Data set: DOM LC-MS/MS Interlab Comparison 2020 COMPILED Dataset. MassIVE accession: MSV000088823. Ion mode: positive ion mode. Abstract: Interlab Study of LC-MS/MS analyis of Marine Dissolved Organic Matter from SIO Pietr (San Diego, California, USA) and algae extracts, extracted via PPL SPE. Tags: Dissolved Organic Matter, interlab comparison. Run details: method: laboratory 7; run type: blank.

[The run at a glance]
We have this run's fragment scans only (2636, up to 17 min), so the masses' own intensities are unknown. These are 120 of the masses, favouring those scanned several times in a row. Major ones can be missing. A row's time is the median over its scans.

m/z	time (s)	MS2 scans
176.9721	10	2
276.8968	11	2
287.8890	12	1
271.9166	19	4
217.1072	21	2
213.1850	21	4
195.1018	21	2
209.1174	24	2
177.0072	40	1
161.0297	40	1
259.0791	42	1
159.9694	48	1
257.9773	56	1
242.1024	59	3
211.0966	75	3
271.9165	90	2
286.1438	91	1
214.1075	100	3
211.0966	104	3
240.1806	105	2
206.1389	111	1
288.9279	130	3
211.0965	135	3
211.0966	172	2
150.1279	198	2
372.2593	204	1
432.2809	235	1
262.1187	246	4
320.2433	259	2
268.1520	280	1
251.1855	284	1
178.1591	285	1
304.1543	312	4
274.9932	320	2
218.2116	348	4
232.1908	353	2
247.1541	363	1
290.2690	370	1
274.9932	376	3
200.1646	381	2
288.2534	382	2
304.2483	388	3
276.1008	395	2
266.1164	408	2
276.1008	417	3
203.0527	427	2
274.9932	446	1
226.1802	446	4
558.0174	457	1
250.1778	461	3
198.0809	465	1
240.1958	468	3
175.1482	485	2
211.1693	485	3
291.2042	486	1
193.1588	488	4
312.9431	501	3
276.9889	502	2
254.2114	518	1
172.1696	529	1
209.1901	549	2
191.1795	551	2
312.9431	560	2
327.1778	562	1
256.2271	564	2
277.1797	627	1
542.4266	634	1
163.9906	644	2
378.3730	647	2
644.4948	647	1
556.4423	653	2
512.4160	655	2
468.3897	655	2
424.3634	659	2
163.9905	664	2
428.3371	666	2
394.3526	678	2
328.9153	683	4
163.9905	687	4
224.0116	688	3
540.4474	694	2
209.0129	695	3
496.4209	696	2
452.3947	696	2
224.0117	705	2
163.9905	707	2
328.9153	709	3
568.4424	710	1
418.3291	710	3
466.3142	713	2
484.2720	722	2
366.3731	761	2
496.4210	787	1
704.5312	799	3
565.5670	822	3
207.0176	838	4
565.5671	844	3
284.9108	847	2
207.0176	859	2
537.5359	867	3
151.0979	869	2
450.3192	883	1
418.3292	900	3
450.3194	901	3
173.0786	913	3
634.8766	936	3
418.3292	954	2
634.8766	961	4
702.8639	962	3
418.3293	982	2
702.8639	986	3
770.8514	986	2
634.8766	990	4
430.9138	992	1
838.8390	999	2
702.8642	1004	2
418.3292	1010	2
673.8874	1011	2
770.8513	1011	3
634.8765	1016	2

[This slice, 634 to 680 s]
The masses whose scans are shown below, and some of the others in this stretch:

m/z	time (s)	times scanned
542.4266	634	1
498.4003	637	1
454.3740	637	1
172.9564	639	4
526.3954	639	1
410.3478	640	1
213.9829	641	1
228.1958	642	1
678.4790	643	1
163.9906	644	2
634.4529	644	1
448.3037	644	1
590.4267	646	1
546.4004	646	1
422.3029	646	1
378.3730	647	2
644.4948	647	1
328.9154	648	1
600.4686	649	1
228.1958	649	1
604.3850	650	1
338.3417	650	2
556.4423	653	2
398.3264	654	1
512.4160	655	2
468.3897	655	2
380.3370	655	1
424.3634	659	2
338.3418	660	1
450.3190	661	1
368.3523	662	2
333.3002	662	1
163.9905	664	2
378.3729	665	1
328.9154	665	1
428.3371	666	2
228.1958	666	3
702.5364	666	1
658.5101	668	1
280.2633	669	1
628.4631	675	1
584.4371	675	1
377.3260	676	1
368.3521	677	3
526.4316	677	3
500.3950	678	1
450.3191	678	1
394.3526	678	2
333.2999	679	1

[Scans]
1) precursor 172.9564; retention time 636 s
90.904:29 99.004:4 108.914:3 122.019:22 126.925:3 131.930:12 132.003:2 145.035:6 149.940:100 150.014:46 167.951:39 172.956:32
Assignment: Likely iron adduct ion: FeC4H6N2Cl+. (p = 0.94)

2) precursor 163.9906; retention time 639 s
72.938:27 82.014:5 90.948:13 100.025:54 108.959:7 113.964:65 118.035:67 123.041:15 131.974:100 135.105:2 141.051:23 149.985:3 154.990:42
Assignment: Likely iron adduct ion: FeC5H6N3+. (p = 0.90)

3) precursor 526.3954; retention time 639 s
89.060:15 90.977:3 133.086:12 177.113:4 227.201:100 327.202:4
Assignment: Likely CCCCCCCCCCCC(=O)OCCOCCOCCOCCOCCOCCOCCO or a close isomer (C26H52O9, [M+NH4]+). (p = 0.73). Likely class: Fatty Acyls.
Peak formulas, by exact mass:
  89.060 = C4H9O2+
  133.086 = C6H13O3+
  227.201 = C14H27O2+
  327.202 = C14H31O8+ (loss of C12H25NO)

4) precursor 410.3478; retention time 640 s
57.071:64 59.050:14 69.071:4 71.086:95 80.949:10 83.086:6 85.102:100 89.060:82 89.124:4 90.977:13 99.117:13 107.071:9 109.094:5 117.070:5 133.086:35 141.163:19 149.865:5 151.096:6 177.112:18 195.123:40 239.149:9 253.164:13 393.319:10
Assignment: Likely formula C21H44O6 ([M+NH4]+, ion C21H48NO6+). (p = 0.96). Likely class: Organooxygen compounds.
Peak formulas, by exact mass:
  57.071 = C4H9+
  59.050 = C3H7O+
  69.071 = C5H9+
  71.086 = C5H11+
  83.086 = C6H11+
  85.102 = C6H13+
  99.117 = C7H15+
  107.071 = C4H11O3+
  117.070 = C9H9+
  141.163 = C10H21+
  151.096 = C6H15O4+
  195.123 = C8H19O5+
  239.149 = C10H23O6+ (loss of C11H25N)
Candidates for C21H44O6 [M+NH4]+, with the chance of each:
  CCCCCCCCCCOCC(C)OCCOCCOCCOCCO (in silico), p=0.09
  CCCCCCCCCCOCCCOCCOCCOCCOCCO (in silico), p=0.05
  none of these, p=0.86

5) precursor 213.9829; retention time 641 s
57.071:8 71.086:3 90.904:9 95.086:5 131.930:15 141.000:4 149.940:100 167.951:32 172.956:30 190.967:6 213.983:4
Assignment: Likely inorganic or metal-containing ion. (p = 0.80)

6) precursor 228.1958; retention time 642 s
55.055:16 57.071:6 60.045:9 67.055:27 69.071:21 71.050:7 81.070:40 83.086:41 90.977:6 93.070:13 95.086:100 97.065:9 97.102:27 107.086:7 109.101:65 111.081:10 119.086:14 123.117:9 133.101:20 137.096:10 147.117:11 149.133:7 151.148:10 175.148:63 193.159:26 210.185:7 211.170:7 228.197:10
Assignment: Composition C13H26NO2+; not identified further. (p = 1.00). Likely class: Fatty Acyls.
Peak formulas, by exact mass:
  55.055 = C4H7+ (loss of C9H19NO2)
  57.071 = C4H9+ (loss of C9H17NO2)
  60.045 = C2H6NO+ (loss of C11H20O)
  67.055 = C5H7+ (loss of C8H19NO2)
  69.071 = C5H9+ (loss of C8H17NO2)
  71.050 = C4H7O+ (loss of C9H19NO)
  81.070 = C6H9+ (loss of C7H17NO2)
  83.086 = C6H11+ (loss of C7H15NO2)
  93.070 = C7H9+
  95.086 = C7H11+ (loss of C6H15NO2)
  97.065 = C6H9O+ (loss of C7H17NO)
  97.102 = C7H13+ (loss of C6H13NO2)
  107.086 = C8H11+
  109.101 = C8H13+ (loss of C5H13NO2)
  111.081 = C7H11O+ (loss of C6H15NO)
  119.086 = C9H11+
  123.117 = C9H15+ (loss of C4H11NO2)
  133.101 = C10H13+
  147.117 = C11H15+
  149.133 = C11H17+
  151.148 = C11H19+ (loss of C2H7NO2)
  175.148 = C13H19+ (loss of 2 H2O + NH3)
  193.159 = C13H21O+ (loss of H2O + NH3)
  210.185 = C13H24NO+ (loss of H2O)
  211.170 = C13H23O2+ (loss of NH3)
  228.197 = C13H26NO2+ (precursor)

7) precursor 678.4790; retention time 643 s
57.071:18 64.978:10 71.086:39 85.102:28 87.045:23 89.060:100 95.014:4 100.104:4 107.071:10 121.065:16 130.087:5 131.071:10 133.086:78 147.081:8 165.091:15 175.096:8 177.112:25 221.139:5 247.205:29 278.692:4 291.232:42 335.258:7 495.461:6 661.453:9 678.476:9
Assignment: Likely formula C35H64O11 ([M+NH4]+, ion C35H68NO11+). (p = 0.97). Likely class: Phenol ethers.
Peak formulas, by exact mass:
  57.071 = C4H9+
  71.086 = C5H11+
  85.102 = C6H13+
  87.045 = C4H7O2+
  89.060 = C4H9O2+
  107.071 = C4H11O3+
  121.065 = C8H9O+
  131.071 = C6H11O3+
  133.086 = C6H13O3+
  147.081 = C10H11O+
  165.091 = C10H13O2+
  175.096 = C8H15O4+
  177.112 = C8H17O4+
  221.139 = C10H21O5+
  291.232 = C19H31O2+
  661.453 = C35H65O11+ (loss of NH3)
  678.476 = C35H68NO11+ (precursor)
Candidates for C35H64O11 [M+NH4]+, with the chance of each:
  CCCCCCCCCc1ccc(OCCOCCOCCOCCOCCOCCOCCOCCOCCOCCO)cc1, p=0.29
  CCCCCCC(C)(C)c1ccc(OCCOCCOCCOCCOCCOCCOCCOCCOCCOCCO)cc1, p=0.14
  CC(C)C(C)CC(C)(C)c1ccc(OCCOCCOCCOCCOCCOCCOCCOCCOCCOCCO)cc1, p=0.06
  CC(C)CCCCCCc1ccc(OCCOCCOCCOCCOCCOCCOCCOCCOCCOCCO)cc1, p=0.03
  none of these, p=0.48

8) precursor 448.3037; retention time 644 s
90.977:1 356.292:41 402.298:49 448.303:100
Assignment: Best ion formula, uncertain: C21H47KNO6+. This ion alone may not settle the call.

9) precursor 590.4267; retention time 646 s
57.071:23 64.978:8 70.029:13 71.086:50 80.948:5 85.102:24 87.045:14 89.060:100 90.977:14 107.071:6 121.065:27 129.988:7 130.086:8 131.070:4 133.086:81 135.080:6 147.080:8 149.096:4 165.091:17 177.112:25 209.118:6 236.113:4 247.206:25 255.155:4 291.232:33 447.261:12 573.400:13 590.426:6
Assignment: Composition C31H60NO9+; not identified further. (p = 1.00). Likely class: Phenol ethers.
Peak formulas, by exact mass:
  57.071 = C4H9+
  71.086 = C5H11+
  85.102 = C6H13+
  87.045 = C4H7O2+
  107.071 = C4H11O3+
  121.065 = C8H9O+
  131.070 = C6H11O3+
  135.080 = C9H11O+
  147.080 = C10H11O+
  149.096 = C10H13O+
  165.091 = C10H13O2+
  209.118 = C12H17O3+
  236.113 = C9H18NO6+
  247.206 = C17H27O+
  291.232 = C19H31O2+
  447.261 = C22H39O9+ (loss of C9H21N)
  573.400 = C31H57O9+ (loss of NH3)
  590.426 = C31H60NO9+ (precursor)

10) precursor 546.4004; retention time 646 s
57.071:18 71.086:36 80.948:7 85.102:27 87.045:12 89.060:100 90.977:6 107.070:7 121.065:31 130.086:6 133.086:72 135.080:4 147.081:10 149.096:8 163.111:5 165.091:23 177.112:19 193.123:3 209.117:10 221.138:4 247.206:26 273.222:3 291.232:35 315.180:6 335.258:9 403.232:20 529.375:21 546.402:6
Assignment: Tentatively CCCCCCCCCc1ccc(OCCOCCOCCOCCOCCOCCOCCO)cc1 or a related isomer (C29H52O8, [M+NH4]+). (p = 0.52). Likely class: Benzene and substituted derivatives.
Peak formulas, by exact mass:
  57.071 = C4H9+
  71.086 = C5H11+
  85.102 = C6H13+
  87.045 = C4H7O2+
  107.070 = C4H11O3+
  121.065 = C8H9O+
  147.081 = C10H11O+
  149.096 = C10H13O+
  165.091 = C10H13O2+
  209.117 = C12H17O3+
  247.206 = C17H27O+
  291.232 = C19H31O2+
  315.180 = C16H27O6+
  529.375 = C29H53O8+ (loss of NH3)
  546.402 = C29H56NO8+ (precursor)
Candidates for C29H52O8 [M+NH4]+, with the chance of each:
  CCCCCCCCCc1ccc(OCCOCCOCCOCCOCCOCCOCCO)cc1, p=0.22
  CCCCCCC(C)(C)c1ccc(OCCOCCOCCOCCOCCOCCOCCO)cc1, p=0.18
  none of these, p=0.60

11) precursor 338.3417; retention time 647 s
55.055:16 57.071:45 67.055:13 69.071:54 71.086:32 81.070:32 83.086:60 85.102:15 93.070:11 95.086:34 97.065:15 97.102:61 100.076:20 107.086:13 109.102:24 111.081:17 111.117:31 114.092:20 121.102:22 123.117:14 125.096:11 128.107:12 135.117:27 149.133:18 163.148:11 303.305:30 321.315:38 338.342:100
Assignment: Composition C22H44NO+; not identified further. (p = 1.00). Likely class: Fatty Acyls.
Peak formulas, by exact mass:
  55.055 = C4H7+
  57.071 = C4H9+
  67.055 = C5H7+
  69.071 = C5H9+
  71.086 = C5H11+
  81.070 = C6H9+
  83.086 = C6H11+
  85.102 = C6H13+
  93.070 = C7H9+
  95.086 = C7H11+
  97.065 = C6H9O+
  97.102 = C7H13+
  100.076 = C5H10NO+
  107.086 = C8H11+
  109.102 = C8H13+
  111.081 = C7H11O+
  111.117 = C8H15+
  114.092 = C6H12NO+
  121.102 = C9H13+
  123.117 = C9H15+
  125.096 = C8H13O+
  128.107 = C7H14NO+
  135.117 = C10H15+
  149.133 = C11H17+
  163.148 = C12H19+
  303.305 = C22H39+ (loss of H2O + NH3)
  321.315 = C22H41O+ (loss of NH3)
  338.342 = C22H44NO+ (precursor)

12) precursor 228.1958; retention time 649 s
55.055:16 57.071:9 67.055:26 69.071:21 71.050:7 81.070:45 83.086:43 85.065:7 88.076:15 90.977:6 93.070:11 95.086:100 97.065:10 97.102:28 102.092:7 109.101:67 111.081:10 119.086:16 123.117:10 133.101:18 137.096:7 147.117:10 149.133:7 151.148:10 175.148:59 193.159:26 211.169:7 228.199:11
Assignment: Composition C13H26NO2+; not identified further. (p = 1.00). Likely class: Fatty Acyls.
Peak formulas, by exact mass:
  55.055 = C4H7+ (loss of C9H19NO2)
  57.071 = C4H9+ (loss of C9H17NO2)
  67.055 = C5H7+ (loss of C8H19NO2)
  69.071 = C5H9+ (loss of C8H17NO2)
  71.050 = C4H7O+ (loss of C9H19NO)
  81.070 = C6H9+ (loss of C7H17NO2)
  83.086 = C6H11+ (loss of C7H15NO2)
  85.065 = C5H9O+ (loss of C8H17NO)
  88.076 = C4H10NO+ (loss of C9H16O)
  93.070 = C7H9+
  95.086 = C7H11+ (loss of C6H15NO2)
  97.065 = C6H9O+ (loss of C7H17NO)
  97.102 = C7H13+ (loss of C6H13NO2)
  102.092 = C5H12NO+ (loss of C8H14O)
  109.101 = C8H13+ (loss of C5H13NO2)
  111.081 = C7H11O+ (loss of C6H15NO)
  119.086 = C9H11+
  123.117 = C9H15+ (loss of C4H11NO2)
  133.101 = C10H13+
  147.117 = C11H15+
  149.133 = C11H17+
  151.148 = C11H19+ (loss of C2H7NO2)
  175.148 = C13H19+ (loss of 2 H2O + NH3)
  193.159 = C13H21O+ (loss of H2O + NH3)
  211.169 = C13H23O2+ (loss of NH3)

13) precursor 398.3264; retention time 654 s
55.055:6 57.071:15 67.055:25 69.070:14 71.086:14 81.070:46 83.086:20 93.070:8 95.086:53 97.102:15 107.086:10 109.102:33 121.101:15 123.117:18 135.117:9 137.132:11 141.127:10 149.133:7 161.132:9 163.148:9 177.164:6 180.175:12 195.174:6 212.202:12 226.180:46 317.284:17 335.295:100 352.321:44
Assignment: Composition C23H44NO4+; not identified further. (p = 0.96).
Peak formulas, by exact mass:
  55.055 = C4H7+
  57.071 = C4H9+
  67.055 = C5H7+
  69.070 = C5H9+
  71.086 = C5H11+
  81.070 = C6H9+
  83.086 = C6H11+
  93.070 = C7H9+
  95.086 = C7H11+
  97.102 = C7H13+
  107.086 = C8H11+
  109.102 = C8H13+
  121.101 = C9H13+
  123.117 = C9H15+
  135.117 = C10H15+
  137.132 = C10H17+
  141.127 = C9H17O+
  149.133 = C11H17+
  161.132 = C12H17+
  163.148 = C12H19+
  177.164 = C13H21+
  180.175 = C12H22N+
  195.174 = C13H23O+
  212.202 = C13H26NO+ (loss of C10H18O3)
  226.180 = C13H24NO2+ (loss of C10H20O2)
  317.284 = C22H37O+
  335.295 = C22H39O2+ (loss of CH5NO2)

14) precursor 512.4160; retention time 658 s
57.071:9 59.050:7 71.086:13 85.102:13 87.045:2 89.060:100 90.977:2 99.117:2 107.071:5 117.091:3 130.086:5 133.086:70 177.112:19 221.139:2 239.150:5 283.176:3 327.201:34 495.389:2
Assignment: Composition C26H58NO8+; not identified further. (p = 0.99). Likely class: Organooxygen compounds.
Peak formulas, by exact mass:
  57.071 = C4H9+
  59.050 = C3H7O+
  71.086 = C5H11+
  85.102 = C6H13+
  89.060 = C4H9O2+
  107.071 = C4H11O3+
  133.086 = C6H13O3+
  177.112 = C8H17O4+
  239.150 = C10H23O6+
  327.201 = C14H31O8+ (loss of C12H27N)

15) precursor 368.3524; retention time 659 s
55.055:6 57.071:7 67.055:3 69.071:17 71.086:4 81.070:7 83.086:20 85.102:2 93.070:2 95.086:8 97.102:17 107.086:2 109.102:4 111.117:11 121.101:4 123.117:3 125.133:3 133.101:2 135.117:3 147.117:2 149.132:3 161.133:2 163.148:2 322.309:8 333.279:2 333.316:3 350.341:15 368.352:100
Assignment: Composition C23H46NO2+; not identified further. (p = 0.99). Likely class: Fatty Acyls.
Peak formulas, by exact mass:
  55.055 = C4H7+
  57.071 = C4H9+
  67.055 = C5H7+
  69.071 = C5H9+
  71.086 = C5H11+
  81.070 = C6H9+
  83.086 = C6H11+
  85.102 = C6H13+
  93.070 = C7H9+
  95.086 = C7H11+
  97.102 = C7H13+
  107.086 = C8H11+
  109.102 = C8H13+
  111.117 = C8H15+
  121.101 = C9H13+
  123.117 = C9H15+
  125.133 = C9H17+
  133.101 = C10H13+
  135.117 = C10H15+
  147.117 = C11H15+
  149.132 = C11H17+
  161.133 = C12H17+
  163.148 = C12H19+
  333.316 = C23H41O+ (loss of H2O + NH3)
  368.352 = C23H46NO2+ (precursor)

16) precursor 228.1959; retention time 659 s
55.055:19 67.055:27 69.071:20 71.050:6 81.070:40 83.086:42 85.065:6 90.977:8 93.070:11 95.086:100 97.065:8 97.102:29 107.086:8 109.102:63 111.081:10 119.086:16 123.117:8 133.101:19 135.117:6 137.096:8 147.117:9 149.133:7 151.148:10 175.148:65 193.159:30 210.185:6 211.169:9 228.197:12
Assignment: Composition C13H26NO2+; not identified further. (p = 1.00). Likely class: Fatty Acyls.
Peak formulas, by exact mass:
  55.055 = C4H7+ (loss of C9H19NO2)
  67.055 = C5H7+ (loss of C8H19NO2)
  69.071 = C5H9+ (loss of C8H17NO2)
  71.050 = C4H7O+ (loss of C9H19NO)
  81.070 = C6H9+ (loss of C7H17NO2)
  83.086 = C6H11+ (loss of C7H15NO2)
  85.065 = C5H9O+ (loss of C8H17NO)
  93.070 = C7H9+
  95.086 = C7H11+ (loss of C6H15NO2)
  97.065 = C6H9O+ (loss of C7H17NO)
  97.102 = C7H13+ (loss of C6H13NO2)
  107.086 = C8H11+
  109.102 = C8H13+ (loss of C5H13NO2)
  111.081 = C7H11O+ (loss of C6H15NO)
  119.086 = C9H11+
  123.117 = C9H15+ (loss of C4H11NO2)
  133.101 = C10H13+
  135.117 = C10H15+
  147.117 = C11H15+
  149.133 = C11H17+
  151.148 = C11H19+ (loss of C2H7NO2)
  175.148 = C13H19+ (loss of 2 H2O + NH3)
  193.159 = C13H21O+ (loss of H2O + NH3)
  211.169 = C13H23O2+ (loss of NH3)
  228.197 = C13H26NO2+ (precursor)

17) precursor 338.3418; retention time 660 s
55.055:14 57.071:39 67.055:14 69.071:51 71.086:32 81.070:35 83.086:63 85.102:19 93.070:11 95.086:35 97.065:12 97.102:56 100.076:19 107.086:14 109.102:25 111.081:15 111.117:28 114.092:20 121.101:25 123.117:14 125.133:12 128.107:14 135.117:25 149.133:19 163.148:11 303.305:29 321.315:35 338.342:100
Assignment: Composition C22H44NO+; not identified further. (p = 1.00). Likely class: Fatty Acyls.
Peak formulas, by exact mass:
  55.055 = C4H7+
  57.071 = C4H9+
  67.055 = C5H7+
  69.071 = C5H9+
  71.086 = C5H11+
  81.070 = C6H9+
  83.086 = C6H11+
  85.102 = C6H13+
  93.070 = C7H9+
  95.086 = C7H11+
  97.065 = C6H9O+
  97.102 = C7H13+
  100.076 = C5H10NO+
  107.086 = C8H11+
  109.102 = C8H13+
  111.081 = C7H11O+
  111.117 = C8H15+
  114.092 = C6H12NO+
  121.101 = C9H13+
  123.117 = C9H15+
  125.133 = C9H17+
  128.107 = C7H14NO+
  135.117 = C10H15+
  149.133 = C11H17+
  163.148 = C12H19+
  338.342 = C22H44NO+ (precursor)

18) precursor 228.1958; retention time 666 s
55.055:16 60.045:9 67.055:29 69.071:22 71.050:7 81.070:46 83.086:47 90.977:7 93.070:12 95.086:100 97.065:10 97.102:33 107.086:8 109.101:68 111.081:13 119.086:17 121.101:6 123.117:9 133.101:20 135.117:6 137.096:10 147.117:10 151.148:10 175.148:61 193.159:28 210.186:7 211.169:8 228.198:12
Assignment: Composition C13H26NO2+; not identified further. (p = 1.00). Likely class: Fatty Acyls.
Peak formulas, by exact mass:
  55.055 = C4H7+ (loss of C9H19NO2)
  60.045 = C2H6NO+ (loss of C11H20O)
  67.055 = C5H7+ (loss of C8H19NO2)
  69.071 = C5H9+ (loss of C8H17NO2)
  71.050 = C4H7O+ (loss of C9H19NO)
  81.070 = C6H9+ (loss of C7H17NO2)
  83.086 = C6H11+ (loss of C7H15NO2)
  93.070 = C7H9+
  95.086 = C7H11+ (loss of C6H15NO2)
  97.065 = C6H9O+ (loss of C7H17NO)
  97.102 = C7H13+ (loss of C6H13NO2)
  107.086 = C8H11+
  109.101 = C8H13+ (loss of C5H13NO2)
  111.081 = C7H11O+ (loss of C6H15NO)
  119.086 = C9H11+
  121.101 = C9H13+
  123.117 = C9H15+ (loss of C4H11NO2)
  133.101 = C10H13+
  135.117 = C10H15+
  147.117 = C11H15+
  151.148 = C11H19+ (loss of C2H7NO2)
  175.148 = C13H19+ (loss of 2 H2O + NH3)
  193.159 = C13H21O+ (loss of H2O + NH3)
  210.186 = C13H24NO+ (loss of H2O)
  211.169 = C13H23O2+ (loss of NH3)
  228.198 = C13H26NO2+ (precursor)

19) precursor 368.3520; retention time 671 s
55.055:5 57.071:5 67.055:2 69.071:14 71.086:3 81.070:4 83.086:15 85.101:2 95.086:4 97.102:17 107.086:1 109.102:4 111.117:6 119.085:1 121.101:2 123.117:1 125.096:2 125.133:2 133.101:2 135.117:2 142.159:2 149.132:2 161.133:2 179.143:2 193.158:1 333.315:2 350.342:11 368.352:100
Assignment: Composition C23H46NO2+; not identified further. (p = 0.99). Likely class: Fatty Acyls.
Peak formulas, by exact mass:
  55.055 = C4H7+
  57.071 = C4H9+
  67.055 = C5H7+
  69.071 = C5H9+
  71.086 = C5H11+
  81.070 = C6H9+
  83.086 = C6H11+
  85.101 = C6H13+
  95.086 = C7H11+
  97.102 = C7H13+
  107.086 = C8H11+
  109.102 = C8H13+
  111.117 = C8H15+
  119.085 = C9H11+
  121.101 = C9H13+
  123.117 = C9H15+
  125.096 = C8H13O+
  125.133 = C9H17+
  133.101 = C10H13+
  135.117 = C10H15+
  142.159 = C9H20N+
  161.133 = C12H17+
  179.143 = C12H19O+
  350.342 = C23H44NO+ (loss of H2O)
  368.352 = C23H46NO2+ (precursor)

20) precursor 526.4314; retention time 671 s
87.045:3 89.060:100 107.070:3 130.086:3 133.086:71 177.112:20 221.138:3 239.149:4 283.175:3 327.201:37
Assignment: Likely formula C27H56O8 ([M+NH4]+, ion C27H60NO8+). (p = 0.99). Likely class: Organooxygen compounds.
Candidates for C27H56O8 [M+NH4]+, with the chance of each:
  CCCCCCCCCCCCCOCCOCCOCCOCCOCCOCCOCCO, p=0.19
  CCCCCCCCCCCC(C)OCCOCCOCCOCCOCCOCCOCCO (in silico), p=0.10
  none of these, p=0.71

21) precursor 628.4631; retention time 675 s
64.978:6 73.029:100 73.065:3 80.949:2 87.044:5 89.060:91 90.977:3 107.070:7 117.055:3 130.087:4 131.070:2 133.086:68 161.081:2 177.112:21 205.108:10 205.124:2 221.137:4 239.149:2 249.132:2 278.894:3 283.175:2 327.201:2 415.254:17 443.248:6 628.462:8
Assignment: Likely formula C31H62O11 ([M+NH4]+, ion C31H66NO11+). (p = 0.93).
Peak formulas, by exact mass:
  73.029 = C3H5O2+
  87.044 = C4H7O2+
  89.060 = C4H9O2+
  107.070 = C4H11O3+
  133.086 = C6H13O3+
  177.112 = C8H17O4+
  205.108 = C9H17O5+
  415.254 = C18H39O10+
  628.462 = C31H66NO11+ (precursor)

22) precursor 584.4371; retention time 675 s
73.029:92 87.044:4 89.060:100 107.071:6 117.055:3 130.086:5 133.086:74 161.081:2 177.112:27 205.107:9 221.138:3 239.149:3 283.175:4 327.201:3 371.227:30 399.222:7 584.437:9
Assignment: Composition C29H62NO10+; not identified further. (p = 0.94).
Peak formulas, by exact mass:
  73.029 = C3H5O2+
  89.060 = C4H9O2+
  107.071 = C4H11O3+
  133.086 = C6H13O3+
  177.112 = C8H17O4+
  205.107 = C9H17O5+
  283.175 = C12H27O7+
  584.437 = C29H62NO10+ (precursor)

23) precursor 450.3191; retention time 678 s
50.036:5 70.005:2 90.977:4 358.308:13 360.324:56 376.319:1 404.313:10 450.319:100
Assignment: Composition C24H45NNaO5+; not identified further. This ion alone may not settle the call. (p = 0.92).
Peak formulas, by exact mass:
  358.308 = C22H41NNaO+ (loss of C2H4O4)
  450.319 = C24H45NNaO5+ (precursor)

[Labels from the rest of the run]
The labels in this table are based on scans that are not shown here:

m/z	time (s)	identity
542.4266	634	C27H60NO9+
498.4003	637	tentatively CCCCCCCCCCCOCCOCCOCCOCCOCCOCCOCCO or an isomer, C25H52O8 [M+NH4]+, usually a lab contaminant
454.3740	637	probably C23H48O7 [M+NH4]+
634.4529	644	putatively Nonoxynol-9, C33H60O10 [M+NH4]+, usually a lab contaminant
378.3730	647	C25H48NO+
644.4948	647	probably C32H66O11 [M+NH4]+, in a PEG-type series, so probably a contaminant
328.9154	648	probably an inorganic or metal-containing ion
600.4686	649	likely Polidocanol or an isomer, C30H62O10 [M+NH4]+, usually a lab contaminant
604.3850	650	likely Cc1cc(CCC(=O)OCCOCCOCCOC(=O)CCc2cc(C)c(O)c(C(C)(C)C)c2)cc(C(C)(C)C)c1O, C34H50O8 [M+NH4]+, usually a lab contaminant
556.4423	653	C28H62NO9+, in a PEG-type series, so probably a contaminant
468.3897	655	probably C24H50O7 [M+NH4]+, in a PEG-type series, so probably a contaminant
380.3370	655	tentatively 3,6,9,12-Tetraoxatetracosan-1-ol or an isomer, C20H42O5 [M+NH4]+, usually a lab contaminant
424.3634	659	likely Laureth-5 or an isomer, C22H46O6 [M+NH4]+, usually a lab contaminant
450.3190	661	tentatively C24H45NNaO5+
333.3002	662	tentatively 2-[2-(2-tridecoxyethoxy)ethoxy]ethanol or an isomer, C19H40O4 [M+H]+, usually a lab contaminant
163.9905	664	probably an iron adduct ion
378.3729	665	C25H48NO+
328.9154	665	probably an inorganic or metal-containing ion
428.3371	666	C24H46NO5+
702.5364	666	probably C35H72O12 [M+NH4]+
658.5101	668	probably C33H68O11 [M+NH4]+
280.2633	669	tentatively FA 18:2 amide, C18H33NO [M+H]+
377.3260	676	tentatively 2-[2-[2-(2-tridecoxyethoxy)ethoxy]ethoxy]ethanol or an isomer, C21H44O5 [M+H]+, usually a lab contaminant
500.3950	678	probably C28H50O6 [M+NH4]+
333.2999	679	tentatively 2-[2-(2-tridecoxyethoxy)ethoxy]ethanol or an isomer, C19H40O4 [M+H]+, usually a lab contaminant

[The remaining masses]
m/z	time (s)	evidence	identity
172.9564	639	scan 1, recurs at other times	probably an iron adduct ion (perhaps background, or a peak's tail)
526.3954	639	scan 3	likely CCCCCCCCCCCC(=O)OCCOCCOCCOCCOCCOCCOCCO or an isomer, C26H52O9 [M+NH4]+, usually a lab contaminant
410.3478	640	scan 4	probably C21H44O6 [M+NH4]+
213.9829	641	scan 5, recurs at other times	probably an inorganic or metal-containing ion (perhaps background, or a peak's tail)
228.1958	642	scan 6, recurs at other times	C13H26NO2+ (perhaps background, or a peak's tail)
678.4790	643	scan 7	probably C35H64O11 [M+NH4]+
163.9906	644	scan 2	probably an iron adduct ion
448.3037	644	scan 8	tentatively C21H47KNO6+
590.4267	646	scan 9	C31H60NO9+
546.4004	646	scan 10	tentatively CCCCCCCCCc1ccc(OCCOCCOCCOCCOCCOCCOCCO)cc1 or an isomer, C29H52O8 [M+NH4]+, usually a lab contaminant
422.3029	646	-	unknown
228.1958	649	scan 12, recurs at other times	C13H26NO2+ (perhaps background, or a peak's tail)
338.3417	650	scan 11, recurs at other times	C22H44NO+ (perhaps background, or a peak's tail)
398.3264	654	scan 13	C23H44NO4+
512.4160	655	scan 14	C26H58NO8+, in a PEG-type series, so probably a contaminant
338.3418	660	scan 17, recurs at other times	C22H44NO+ (perhaps background, or a peak's tail)
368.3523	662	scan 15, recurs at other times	C23H46NO2+ (perhaps background, or a peak's tail)
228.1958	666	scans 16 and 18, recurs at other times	C13H26NO2+ (perhaps background, or a peak's tail)
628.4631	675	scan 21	probably C31H62O11 [M+NH4]+
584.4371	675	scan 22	C29H62NO10+
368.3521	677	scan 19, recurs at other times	C23H46NO2+ (perhaps background, or a peak's tail)
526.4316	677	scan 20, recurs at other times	probably C27H56O8 [M+NH4]+ (perhaps background, or a peak's tail)
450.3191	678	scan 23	probably C24H45NNaO5+
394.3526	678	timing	probably [M+NH4]+ of the molecule that gives 377.3260 (C21H44O5), usually a lab contaminant

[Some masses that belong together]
- At 676 s, 2 masses probably come from one molecule, tentatively 2-[2-[2-(2-tridecoxyethoxy)ethoxy]ethoxy]ethanol or an isomer (C21H44O5), usually a lab contaminant: 377.3260 [M+H]+ and 394.3526 [M+NH4]+.